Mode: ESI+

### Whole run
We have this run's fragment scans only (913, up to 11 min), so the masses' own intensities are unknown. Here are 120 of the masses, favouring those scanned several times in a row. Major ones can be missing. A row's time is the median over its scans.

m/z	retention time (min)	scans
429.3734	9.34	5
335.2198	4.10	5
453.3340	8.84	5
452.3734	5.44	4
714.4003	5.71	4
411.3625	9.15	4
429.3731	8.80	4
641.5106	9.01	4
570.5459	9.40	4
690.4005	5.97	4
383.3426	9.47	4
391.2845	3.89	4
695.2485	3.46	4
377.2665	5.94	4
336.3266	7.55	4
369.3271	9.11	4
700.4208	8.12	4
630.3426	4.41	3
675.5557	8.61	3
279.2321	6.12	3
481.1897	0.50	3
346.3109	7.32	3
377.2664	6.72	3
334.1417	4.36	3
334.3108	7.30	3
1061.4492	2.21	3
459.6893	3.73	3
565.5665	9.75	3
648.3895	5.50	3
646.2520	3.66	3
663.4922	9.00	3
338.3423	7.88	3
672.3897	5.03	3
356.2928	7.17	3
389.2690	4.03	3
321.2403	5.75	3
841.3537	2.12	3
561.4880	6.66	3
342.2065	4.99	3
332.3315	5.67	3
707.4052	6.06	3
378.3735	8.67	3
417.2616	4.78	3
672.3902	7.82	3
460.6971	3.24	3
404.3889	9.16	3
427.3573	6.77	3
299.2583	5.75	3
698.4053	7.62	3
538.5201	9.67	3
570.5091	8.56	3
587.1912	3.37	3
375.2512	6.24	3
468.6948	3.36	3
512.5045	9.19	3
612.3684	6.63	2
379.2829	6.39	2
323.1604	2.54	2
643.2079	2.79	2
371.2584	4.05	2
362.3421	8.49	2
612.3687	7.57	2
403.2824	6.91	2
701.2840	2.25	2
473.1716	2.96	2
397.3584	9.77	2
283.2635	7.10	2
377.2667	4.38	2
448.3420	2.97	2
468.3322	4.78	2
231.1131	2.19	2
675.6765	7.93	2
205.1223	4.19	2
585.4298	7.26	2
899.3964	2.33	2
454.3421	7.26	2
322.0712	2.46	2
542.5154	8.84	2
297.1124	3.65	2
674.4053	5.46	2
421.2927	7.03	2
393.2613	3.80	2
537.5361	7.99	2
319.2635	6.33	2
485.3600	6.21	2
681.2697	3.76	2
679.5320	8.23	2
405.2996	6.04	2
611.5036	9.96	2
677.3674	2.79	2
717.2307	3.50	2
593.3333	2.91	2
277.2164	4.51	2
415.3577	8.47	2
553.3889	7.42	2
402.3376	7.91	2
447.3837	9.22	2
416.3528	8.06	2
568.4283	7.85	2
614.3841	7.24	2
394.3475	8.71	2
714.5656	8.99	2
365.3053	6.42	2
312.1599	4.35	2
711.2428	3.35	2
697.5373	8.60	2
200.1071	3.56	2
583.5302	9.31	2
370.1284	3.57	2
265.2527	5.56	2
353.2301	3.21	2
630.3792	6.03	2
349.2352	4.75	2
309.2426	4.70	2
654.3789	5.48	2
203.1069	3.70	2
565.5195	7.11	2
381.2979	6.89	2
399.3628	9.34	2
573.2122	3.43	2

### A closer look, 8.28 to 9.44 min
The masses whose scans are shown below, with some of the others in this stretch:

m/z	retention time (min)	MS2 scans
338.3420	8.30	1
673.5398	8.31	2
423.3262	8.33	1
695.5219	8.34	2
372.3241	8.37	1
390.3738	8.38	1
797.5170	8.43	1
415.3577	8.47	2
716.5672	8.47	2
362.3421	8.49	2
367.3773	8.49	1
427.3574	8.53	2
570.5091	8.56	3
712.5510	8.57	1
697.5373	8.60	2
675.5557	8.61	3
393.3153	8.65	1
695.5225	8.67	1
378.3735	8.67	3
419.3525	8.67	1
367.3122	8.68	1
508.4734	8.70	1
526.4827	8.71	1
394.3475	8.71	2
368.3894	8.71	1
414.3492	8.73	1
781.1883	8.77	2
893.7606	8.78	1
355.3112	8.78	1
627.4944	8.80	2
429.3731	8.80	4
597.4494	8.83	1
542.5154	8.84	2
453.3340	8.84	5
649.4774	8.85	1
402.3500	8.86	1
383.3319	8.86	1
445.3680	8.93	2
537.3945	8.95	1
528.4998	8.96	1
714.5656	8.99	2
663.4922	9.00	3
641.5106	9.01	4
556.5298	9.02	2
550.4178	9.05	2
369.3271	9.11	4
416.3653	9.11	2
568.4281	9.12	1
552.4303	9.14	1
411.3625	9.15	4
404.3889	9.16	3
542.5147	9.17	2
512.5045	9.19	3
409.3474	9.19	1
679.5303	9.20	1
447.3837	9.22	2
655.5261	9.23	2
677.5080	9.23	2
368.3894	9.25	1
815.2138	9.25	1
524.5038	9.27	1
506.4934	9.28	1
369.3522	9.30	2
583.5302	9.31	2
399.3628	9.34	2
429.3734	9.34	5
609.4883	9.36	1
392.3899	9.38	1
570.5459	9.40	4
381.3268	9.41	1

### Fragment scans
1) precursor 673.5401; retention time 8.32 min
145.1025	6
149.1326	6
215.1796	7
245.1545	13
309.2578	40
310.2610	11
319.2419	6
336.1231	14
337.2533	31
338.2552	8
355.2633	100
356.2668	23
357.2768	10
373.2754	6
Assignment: Fragment formulas: 355.2633 C24H35O2+, 337.2533 C24H33O+, 309.2578 C23H33+, 245.1545 C16H21O2+. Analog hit: *OC1CCC2(C)C(C1)CC(O)C1C2CC(O)C2(C)C(C(C)CCC(=O)O)CCC12 with * = one 12:1 acyl chain | [M+H]+ | delta +84.0939 | +C6H12. Likely C42H72O6, observed as [M+H]+. Treat the relationship as a lead only.

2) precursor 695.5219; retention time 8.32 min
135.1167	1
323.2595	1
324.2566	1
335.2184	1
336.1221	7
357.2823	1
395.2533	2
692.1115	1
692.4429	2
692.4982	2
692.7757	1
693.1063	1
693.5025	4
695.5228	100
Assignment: Comes out with scan 1, and the two masses fit one molecule, C42H72O6, as [M+H]+ there and [M+Na]+ here. So this ion is probably C42H72NaO6+.

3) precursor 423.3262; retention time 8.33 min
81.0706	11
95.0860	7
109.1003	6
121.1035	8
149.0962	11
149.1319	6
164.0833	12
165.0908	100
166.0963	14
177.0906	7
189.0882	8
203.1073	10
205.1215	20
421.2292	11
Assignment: Fragments: 165.0908 C10H13O2+, 149.0962 C10H13O+, 81.0706 C6H9+. Best ion formula, uncertain: C29H43O2+. (p = 0.69). Likely class: Prenol lipids.
Ranked candidates:
Vatiquinone, CC(C)=CCCC(C)=CCCC(C)=CCCC(C)(O)CCC1=C(C)C(=O)C(C)=C(C)C1=O as [M+H-H2O]+, p=0.07
CC(C=CC1C(C)CCCC1(C)C)=CC=CC1(C)CCc2c(C)c(O)c(C)c(C)c2O1 as [M+H]+, p=0.06
CC(C)=CCCC(C)=CCCC(C)=CC=CC1(C)CCc2c(C)c(O)c(C)c(C)c2O1 as [M+H]+ (in silico), p=0.04
something else, p=0.83

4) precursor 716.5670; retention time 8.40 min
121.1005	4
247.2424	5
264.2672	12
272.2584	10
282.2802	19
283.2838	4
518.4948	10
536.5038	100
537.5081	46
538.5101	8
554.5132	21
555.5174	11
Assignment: Fragment formulas: 536.5038 C34H66NO3+, 282.2802 C18H36NO+. Likely formula C40H77NO9 ([M+H]+, ion C40H78NO9+). (p = 0.98) Likely class: Sphingolipids.

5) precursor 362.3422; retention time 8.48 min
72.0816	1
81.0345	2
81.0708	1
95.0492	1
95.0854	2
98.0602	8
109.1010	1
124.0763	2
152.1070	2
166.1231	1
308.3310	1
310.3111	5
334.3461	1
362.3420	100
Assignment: Peaks explained: 310.3111 C20H40NO+, 98.0602 C5H8NO+. Probably FA 20:2 amide of pyrrolidine, C24H43NO, as [M+H]+. (p = 0.77)

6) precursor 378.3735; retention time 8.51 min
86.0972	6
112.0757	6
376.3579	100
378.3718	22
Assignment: Ion formula C25H48NO+; adduct and structure open. A better scan would help confirm this.

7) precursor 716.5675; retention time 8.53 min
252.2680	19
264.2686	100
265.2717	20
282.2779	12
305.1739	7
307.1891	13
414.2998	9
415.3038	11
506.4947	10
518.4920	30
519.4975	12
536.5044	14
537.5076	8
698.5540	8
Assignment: Assigned product ions: 536.5044 C34H66NO3+, 264.2686 C18H34N+, 252.2680 C17H34N+. Likely formula C40H77NO9 ([M+H]+, ion C40H78NO9+). (p = 0.98) Likely class: Sphingolipids.

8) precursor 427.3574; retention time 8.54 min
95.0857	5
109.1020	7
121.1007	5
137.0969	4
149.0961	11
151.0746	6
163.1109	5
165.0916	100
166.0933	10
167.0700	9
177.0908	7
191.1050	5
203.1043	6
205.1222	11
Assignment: Fragment formulas: 165.0916 C10H13O2+, 149.0961 C10H13O+. Ion formula C29H47O2+; adduct and structure open. (p = 0.94). Likely class: Prenol lipids.
Ranked candidates for C29H46O2 [M+H]+:
CC(C)=CCCC(C)=CCCC(C)CCCC1(C)CCc2c(C)c(O)c(C)c(C)c2O1, p=0.48
something else, p=0.52

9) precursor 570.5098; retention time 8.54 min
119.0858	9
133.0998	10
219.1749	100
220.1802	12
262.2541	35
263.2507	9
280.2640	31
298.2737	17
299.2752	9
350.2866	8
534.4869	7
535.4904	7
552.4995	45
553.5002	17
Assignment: Fragments: 552.4995 C34H66NO4+, 262.2541 C18H32N+, 219.1749 C15H23O+. Ion formula C34H68NO5+; adduct and structure open. (p = 0.98)

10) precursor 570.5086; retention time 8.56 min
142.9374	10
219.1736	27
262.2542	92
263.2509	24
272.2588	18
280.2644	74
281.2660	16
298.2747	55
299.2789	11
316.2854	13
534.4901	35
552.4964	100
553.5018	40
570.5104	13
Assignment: Fragment formulas: 534.4901 C34H64NO3+, 316.2854 C18H38NO3+, 298.2747 C18H36NO2+, 280.2644 C18H34NO+, 272.2588 C16H34NO2+, 262.2542 C18H32N+. Ion formula C34H68NO5+; adduct and structure open. (p = 1.00)

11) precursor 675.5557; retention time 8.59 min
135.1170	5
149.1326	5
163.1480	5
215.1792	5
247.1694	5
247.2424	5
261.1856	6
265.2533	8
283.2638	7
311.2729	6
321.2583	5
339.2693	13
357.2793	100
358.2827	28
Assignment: Fragment formulas: 357.2793 C24H37O2+, 339.2693 C24H35O+, 311.2729 C23H35+, 283.2638 C18H35O2+, 265.2533 C18H33O+, 261.1856 C17H25O2+. Ion formula C42H75O6+; adduct and structure open. (p = 0.90) Likely class: Steroids and steroid derivatives.

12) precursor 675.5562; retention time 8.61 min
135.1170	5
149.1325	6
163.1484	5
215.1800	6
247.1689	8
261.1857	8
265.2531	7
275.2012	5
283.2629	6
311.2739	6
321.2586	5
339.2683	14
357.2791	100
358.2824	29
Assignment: Peaks explained: 357.2791 C24H37O2+, 339.2683 C24H35O+. Ion formula C42H75O6+; adduct and structure open. (p = 0.90) Likely class: Steroids and steroid derivatives.

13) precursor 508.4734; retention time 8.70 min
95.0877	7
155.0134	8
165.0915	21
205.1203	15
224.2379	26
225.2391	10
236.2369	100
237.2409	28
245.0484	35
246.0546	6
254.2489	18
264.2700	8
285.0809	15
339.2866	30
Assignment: Assigned ions: 236.2369 C16H30N+, 224.2379 C15H30N+, 165.0915 C10H13O2+. Probably Cer 32:2;O2, C32H61NO3, as [M+H]+. (p = 0.74)

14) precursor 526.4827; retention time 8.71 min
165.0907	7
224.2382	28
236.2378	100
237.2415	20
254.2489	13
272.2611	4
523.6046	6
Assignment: Peaks explained: 254.2489 C16H32NO+, 236.2378 C16H30N+, 224.2382 C15H30N+. Ion formula C32H64NO4+; adduct and structure open. (p = 1.00)

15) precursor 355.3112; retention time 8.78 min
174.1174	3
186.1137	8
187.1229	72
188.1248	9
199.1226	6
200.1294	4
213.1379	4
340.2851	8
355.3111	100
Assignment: Ion formula C24H39N2+; adduct and structure open. A better scan would help confirm this. (p = 0.91)

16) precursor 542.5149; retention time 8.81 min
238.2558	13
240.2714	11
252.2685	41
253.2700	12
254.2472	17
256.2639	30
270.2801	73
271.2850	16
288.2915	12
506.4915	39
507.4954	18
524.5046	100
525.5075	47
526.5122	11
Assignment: Fragments: 524.5046 C33H66NO3+, 270.2801 C17H36NO+. Likely formula C33H67NO4 ([M+H]+, ion C33H68NO4+). (p = 0.95) Likely class: Sphingolipids.

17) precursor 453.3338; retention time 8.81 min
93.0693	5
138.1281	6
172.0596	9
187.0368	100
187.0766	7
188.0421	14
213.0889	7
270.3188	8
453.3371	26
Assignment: Ion formula C28H46NaO3+; adduct and structure open. This ion alone may not settle the call. (p = 0.95)

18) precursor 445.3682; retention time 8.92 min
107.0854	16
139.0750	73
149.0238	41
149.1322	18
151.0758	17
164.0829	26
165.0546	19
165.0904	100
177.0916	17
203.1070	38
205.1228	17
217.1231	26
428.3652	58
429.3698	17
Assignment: Peaks explained: 203.1070 C13H15O2+, 165.0904 C10H13O2+, 149.0238 C8H5O3+, 139.0750 C8H11O2+. Ion formula C29H49O3+; adduct and structure open. (p = 0.95).
Ranked candidates for C29H48O3 [M+H]+:
Cc1c(C)c2c(c(C)c1O)CC(=O)C(C)(CCCC(C)CCCC(C)CCCC(C)C)O2, p=0.08
CCCCCCCCCCCCCCCCCCC=CC(=O)c1ccc(OC)c(OC)c1 (in silico), p=0.06
CC(=CC(=O)c1c(C)c(O)c(C)c(C)c1O)CCCC(C)CCCC(C)CCCC(C)C, p=0.04
Cc1c(C)c2c(c(C=O)c1O)CCC(C)(CCCC(C)CCCC(C)CCCC(C)C)O2, p=0.04
CCCCCCCCCCCCCCCCC1(C)CCc2c(C=O)c(O)c(C)c(C)c2O1, p=0.04
something else, p=0.74

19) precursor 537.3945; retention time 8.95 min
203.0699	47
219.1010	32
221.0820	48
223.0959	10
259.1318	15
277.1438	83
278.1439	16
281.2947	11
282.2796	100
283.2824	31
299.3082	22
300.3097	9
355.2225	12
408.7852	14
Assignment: Fragments: 277.1438 C16H21O4+, 223.0959 C12H15O4+, 221.0820 C12H13O4+, 219.1010 C13H15O3+, 203.0699 C12H11O3+. Best ion formula, uncertain: C35H53O4+.

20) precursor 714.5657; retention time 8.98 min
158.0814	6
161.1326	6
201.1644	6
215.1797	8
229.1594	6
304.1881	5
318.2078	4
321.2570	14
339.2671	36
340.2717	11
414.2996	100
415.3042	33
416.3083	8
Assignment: Fragments: 414.2996 C26H40NO3+, 229.1594 C16H21O+, 215.1797 C16H23+, 201.1644 C15H21+, 161.1326 C12H17+, 158.0814 C7H12NO3+. Likely formula C44H75NO6 ([M+H]+, ion C44H76NO6+). (p = 0.93). Likely class: Steroids and steroid derivatives.
Ranked candidates for C44H75NO6 [M+H]+:
CCCCCCCCC=CCCCCCCCC(=O)OC1CCC2(C)C(CCC3C2CC(O)C2(C)C(C(C)CCC(=O)NCC(=O)O)CCC32)C1 (in silico), p=0.14
something else, p=0.86

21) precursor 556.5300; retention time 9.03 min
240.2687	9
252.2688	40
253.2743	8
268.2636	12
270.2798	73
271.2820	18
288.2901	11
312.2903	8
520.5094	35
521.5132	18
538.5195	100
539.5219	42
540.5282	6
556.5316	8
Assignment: Fragment formulas: 538.5195 C34H68NO3+, 270.2798 C17H36NO+, 252.2688 C17H34N+. Likely formula C34H69NO4 ([M+H]+, ion C34H70NO4+). (p = 0.99) Likely class: Sphingolipids.

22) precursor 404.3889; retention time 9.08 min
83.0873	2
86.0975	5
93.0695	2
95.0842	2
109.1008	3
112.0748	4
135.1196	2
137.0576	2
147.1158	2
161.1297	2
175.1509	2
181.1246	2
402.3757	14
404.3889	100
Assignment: Fragments: 109.1008 C8H13+, 93.0695 C7H9+, 86.0975 C5H12N+. Best ion formula, uncertain: C27H50NO+.

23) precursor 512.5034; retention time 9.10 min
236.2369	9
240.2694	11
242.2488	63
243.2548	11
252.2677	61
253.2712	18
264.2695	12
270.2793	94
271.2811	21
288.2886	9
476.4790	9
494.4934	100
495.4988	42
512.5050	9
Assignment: Peaks explained: 494.4934 C32H64NO2+, 270.2793 C17H36NO+, 264.2695 C18H34N+, 242.2488 C15H32NO+, 240.2694 C16H34N+, 236.2369 C16H30N+. Likely formula C32H65NO3 ([M+H]+, ion C32H66NO3+). (p = 0.98) Likely class: Sphingolipids.

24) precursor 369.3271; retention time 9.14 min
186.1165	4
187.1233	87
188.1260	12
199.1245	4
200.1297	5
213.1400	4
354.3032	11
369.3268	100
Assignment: Best ion formula, uncertain: C25H41N2+. (p = 0.80)

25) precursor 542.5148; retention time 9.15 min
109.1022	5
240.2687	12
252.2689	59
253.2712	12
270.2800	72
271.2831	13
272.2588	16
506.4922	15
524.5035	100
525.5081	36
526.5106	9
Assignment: Likely formula C33H67NO4 ([M+H]+, ion C33H68NO4+). (p = 1.00) Likely class: Sphingolipids.

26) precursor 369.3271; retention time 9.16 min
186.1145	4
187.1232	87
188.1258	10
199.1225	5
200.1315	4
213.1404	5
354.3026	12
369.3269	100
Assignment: Best ion formula, uncertain: C25H41N2+. A better scan would help confirm this. (p = 0.79)

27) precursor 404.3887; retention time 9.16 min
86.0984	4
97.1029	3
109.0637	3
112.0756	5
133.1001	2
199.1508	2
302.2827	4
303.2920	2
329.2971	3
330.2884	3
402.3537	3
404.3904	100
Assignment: Best ion formula, uncertain: C27H50NO+.

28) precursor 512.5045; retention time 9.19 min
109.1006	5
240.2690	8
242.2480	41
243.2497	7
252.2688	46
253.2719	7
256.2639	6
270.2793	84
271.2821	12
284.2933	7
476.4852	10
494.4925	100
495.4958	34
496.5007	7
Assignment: Fragments: 494.4925 C32H64NO2+, 270.2793 C17H36NO+, 252.2688 C17H34N+. Likely formula C32H65NO3 ([M+H]+, ion C32H66NO3+). (p = 0.99) Likely class: Sphingolipids.

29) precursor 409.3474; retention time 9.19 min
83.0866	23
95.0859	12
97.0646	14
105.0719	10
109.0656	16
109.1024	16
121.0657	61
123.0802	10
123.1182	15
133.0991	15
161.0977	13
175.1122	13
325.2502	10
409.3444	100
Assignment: Low-mass fragments fit 123.0802 C8H11O+, 97.0646 C6H9O+, 95.0859 C7H11+.

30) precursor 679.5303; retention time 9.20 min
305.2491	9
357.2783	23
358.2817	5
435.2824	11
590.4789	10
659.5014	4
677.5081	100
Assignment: Best ion formula, uncertain: C44H71O5+.

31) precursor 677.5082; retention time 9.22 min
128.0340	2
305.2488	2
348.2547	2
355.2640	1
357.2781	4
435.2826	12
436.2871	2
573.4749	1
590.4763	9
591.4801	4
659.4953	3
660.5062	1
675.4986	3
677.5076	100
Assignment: Fragments: 590.4763 C34H65NNaO5+, 435.2826 C22H40N2NaO5+, 357.2781 C22H38NaO2+. Likely formula C37H70N2O7 ([M+Na]+, ion C37H70N2NaO7+). (p = 0.94). Likely class: Carboxylic acids and derivatives.
Ranked candidates for C37H70N2O7 [M+Na]+:
CC(C)CCCCCCCCCCCC(=O)OC(CCCCCCCCCCCC(C)C)CC(=O)NCC(=O)NC(CO)C(=O)O, p=0.48
NAGlySer 15:0/17:0, CCCCCCCCCCCCCCC(=O)OC(CCCCCCCC)CCCCCCCC(=O)NCC(=O)NC(CO)C(=O)O, p=0.07
CCCC(C)CCCCCCCCCC(CC(=O)NCC(=O)NC(CO)C(=O)O)OC(=O)CCCCCCCCCCCC(C)C, p=0.05
something else, p=0.40

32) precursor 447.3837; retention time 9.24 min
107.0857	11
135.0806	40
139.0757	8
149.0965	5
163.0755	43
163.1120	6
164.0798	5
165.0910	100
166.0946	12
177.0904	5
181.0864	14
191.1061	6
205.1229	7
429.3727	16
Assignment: Assigned product ions: 165.0910 C10H13O2+, 163.0755 C10H11O2+, 135.0806 C9H11O+. Ion formula C29H51O3+; adduct and structure open. (p = 1.00) Likely class: Prenol lipids.

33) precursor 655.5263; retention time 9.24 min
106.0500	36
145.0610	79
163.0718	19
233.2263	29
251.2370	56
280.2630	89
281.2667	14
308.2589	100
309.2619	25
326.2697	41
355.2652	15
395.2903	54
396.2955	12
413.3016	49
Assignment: Elutes with scan 31, and together they fit one molecule, C37H70N2O7, as [M+Na]+ there and [M+H]+ here. The ion is then C37H71N2O7+.
Ranked candidates for C37H70N2O7 [M+H]+:
CC(C)CCCCCCCCCCCC(=O)OC(CCCCCCCCCCCC(C)C)CC(=O)NCC(=O)NC(CO)C(=O)O, p=0.49
NAGlySer 15:0/17:0, CCCCCCCCCCCCCCC(=O)OC(CCCCCCCC)CCCCCCCC(=O)NCC(=O)NC(CO)C(=O)O, p=0.05
something else, p=0.46

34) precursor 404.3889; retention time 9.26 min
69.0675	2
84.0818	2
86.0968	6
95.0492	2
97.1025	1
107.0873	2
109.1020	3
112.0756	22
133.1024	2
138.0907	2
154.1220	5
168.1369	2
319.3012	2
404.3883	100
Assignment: Assigned product ions: 112.0756 C6H10NO+, 86.0968 C5H12N+. A weak lead: FA 22:2 amide of piperidine, C27H49NO, [M+H]+. (p = 0.61)

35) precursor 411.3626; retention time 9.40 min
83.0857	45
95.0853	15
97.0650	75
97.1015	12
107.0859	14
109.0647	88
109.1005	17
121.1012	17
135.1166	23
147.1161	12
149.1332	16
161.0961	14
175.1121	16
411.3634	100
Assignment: Fragment formulas: 135.1166 C10H15+, 121.1012 C9H13+, 109.1005 C8H13+, 109.0647 C7H9O+, 97.0650 C6H9O+, 83.0857 C6H11+. Likely formula C29H46O ([M+H]+, ion C29H47O+). (p = 0.94). Likely class: Steroids and steroid derivatives.
Ranked candidates for C29H46O [M+H]+:
Stigmasta-4,22-dien-3-one, CCC(C=CC(C)C1CCC2C3CCC4=CC(=O)CCC4(C)C3CCC12C)C(C)C, p=0.21
C=C(CCC(C)C1CCC2C3CCC4=CC(=O)CCC4(C)C3CCC12C)C(C)CC, p=0.03
something else, p=0.76

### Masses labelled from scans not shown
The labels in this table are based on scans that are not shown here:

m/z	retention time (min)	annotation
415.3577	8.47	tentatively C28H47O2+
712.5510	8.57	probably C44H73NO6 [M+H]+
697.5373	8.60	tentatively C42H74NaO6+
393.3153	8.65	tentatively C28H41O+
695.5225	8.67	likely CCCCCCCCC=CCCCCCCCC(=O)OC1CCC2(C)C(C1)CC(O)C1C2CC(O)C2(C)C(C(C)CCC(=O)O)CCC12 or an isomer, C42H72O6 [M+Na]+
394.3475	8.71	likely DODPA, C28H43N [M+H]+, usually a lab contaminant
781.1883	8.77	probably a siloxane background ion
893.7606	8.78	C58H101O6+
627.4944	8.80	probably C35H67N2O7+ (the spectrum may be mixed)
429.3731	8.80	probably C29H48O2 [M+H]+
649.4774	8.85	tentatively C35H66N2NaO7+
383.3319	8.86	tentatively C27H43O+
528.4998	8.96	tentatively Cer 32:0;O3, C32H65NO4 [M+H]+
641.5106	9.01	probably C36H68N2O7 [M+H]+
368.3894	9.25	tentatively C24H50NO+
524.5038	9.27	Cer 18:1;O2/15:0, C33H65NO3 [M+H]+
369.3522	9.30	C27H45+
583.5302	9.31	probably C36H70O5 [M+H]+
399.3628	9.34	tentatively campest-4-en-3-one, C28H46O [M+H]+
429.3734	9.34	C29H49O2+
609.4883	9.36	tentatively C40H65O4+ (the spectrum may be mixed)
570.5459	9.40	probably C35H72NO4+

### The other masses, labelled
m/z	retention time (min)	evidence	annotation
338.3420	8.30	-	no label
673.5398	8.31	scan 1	probably C42H72O6 [M+H]+
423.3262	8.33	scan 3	tentatively C29H43O2+
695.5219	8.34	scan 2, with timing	probably [M+Na]+ of the molecule that gives 673.5398 (C42H72O6)
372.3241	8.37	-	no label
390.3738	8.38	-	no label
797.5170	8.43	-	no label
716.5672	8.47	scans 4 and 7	probably C40H77NO9 [M+H]+
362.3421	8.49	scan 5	likely FA 20:2 amide of pyrrolidine, C24H43NO [M+H]+
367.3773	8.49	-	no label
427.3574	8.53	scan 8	C29H47O2+
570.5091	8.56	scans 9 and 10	C34H68NO5+
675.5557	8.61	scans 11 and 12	C42H75O6+
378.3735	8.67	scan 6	probably C25H48NO+
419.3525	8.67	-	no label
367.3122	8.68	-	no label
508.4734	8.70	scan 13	likely Cer 32:2;O2, C32H61NO3 [M+H]+
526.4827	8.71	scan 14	C32H64NO4+
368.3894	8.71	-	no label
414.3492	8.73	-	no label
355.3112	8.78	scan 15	probably C24H39N2+
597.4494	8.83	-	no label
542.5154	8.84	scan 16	probably C33H67NO4 [M+H]+
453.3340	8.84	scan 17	probably C28H46NaO3+
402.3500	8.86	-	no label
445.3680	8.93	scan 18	C29H49O3+
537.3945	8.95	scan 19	tentatively C35H53O4+
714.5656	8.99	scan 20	probably C44H75NO6 [M+H]+
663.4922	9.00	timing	probably [M+Na]+ of the molecule that gives 641.5106 (C36H68N2O7)
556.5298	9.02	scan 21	probably C34H69NO4 [M+H]+
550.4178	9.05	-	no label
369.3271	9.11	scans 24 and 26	tentatively C25H41N2+
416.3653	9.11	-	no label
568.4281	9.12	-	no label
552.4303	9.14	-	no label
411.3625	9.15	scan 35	probably C29H46O [M+H]+
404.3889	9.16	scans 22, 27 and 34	tentatively FA 22:2 amide of piperidine, C27H49NO [M+H]+
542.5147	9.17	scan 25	probably C33H67NO4 [M+H]+
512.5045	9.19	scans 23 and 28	probably C32H65NO3 [M+H]+
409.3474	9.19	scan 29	no label
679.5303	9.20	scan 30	tentatively C44H71O5+
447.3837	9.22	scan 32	C29H51O3+
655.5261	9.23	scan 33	probably C37H70N2O7 [M+H]+
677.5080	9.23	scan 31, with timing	probably [M+Na]+ of the molecule that gives 655.5261 (C37H70N2O7)
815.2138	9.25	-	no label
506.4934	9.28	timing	probably [M+H-H2O]+ of the molecule that gives 524.5038 (Cer 18:1;O2/15:0)
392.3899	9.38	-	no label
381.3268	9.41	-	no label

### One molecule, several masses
- At 8.31 min, 2 masses probably come from one molecule, C42H72O6: 673.5398 [M+H]+ and 695.5219 [M+Na]+.
- At 9.01 min, 2 masses probably come from one molecule, C36H68N2O7: 641.5106 [M+H]+ and 663.4922 [M+Na]+.
- At 9.23 min, 2 masses probably come from one molecule, C37H70N2O7: 655.5261 [M+H]+ and 677.5080 [M+Na]+.
- At 9.27 min, 2 masses probably come from one molecule, Cer 18:1;O2/15:0 (C33H65NO3): 524.5038 [M+H]+ and 506.4934 [M+H-H2O]+.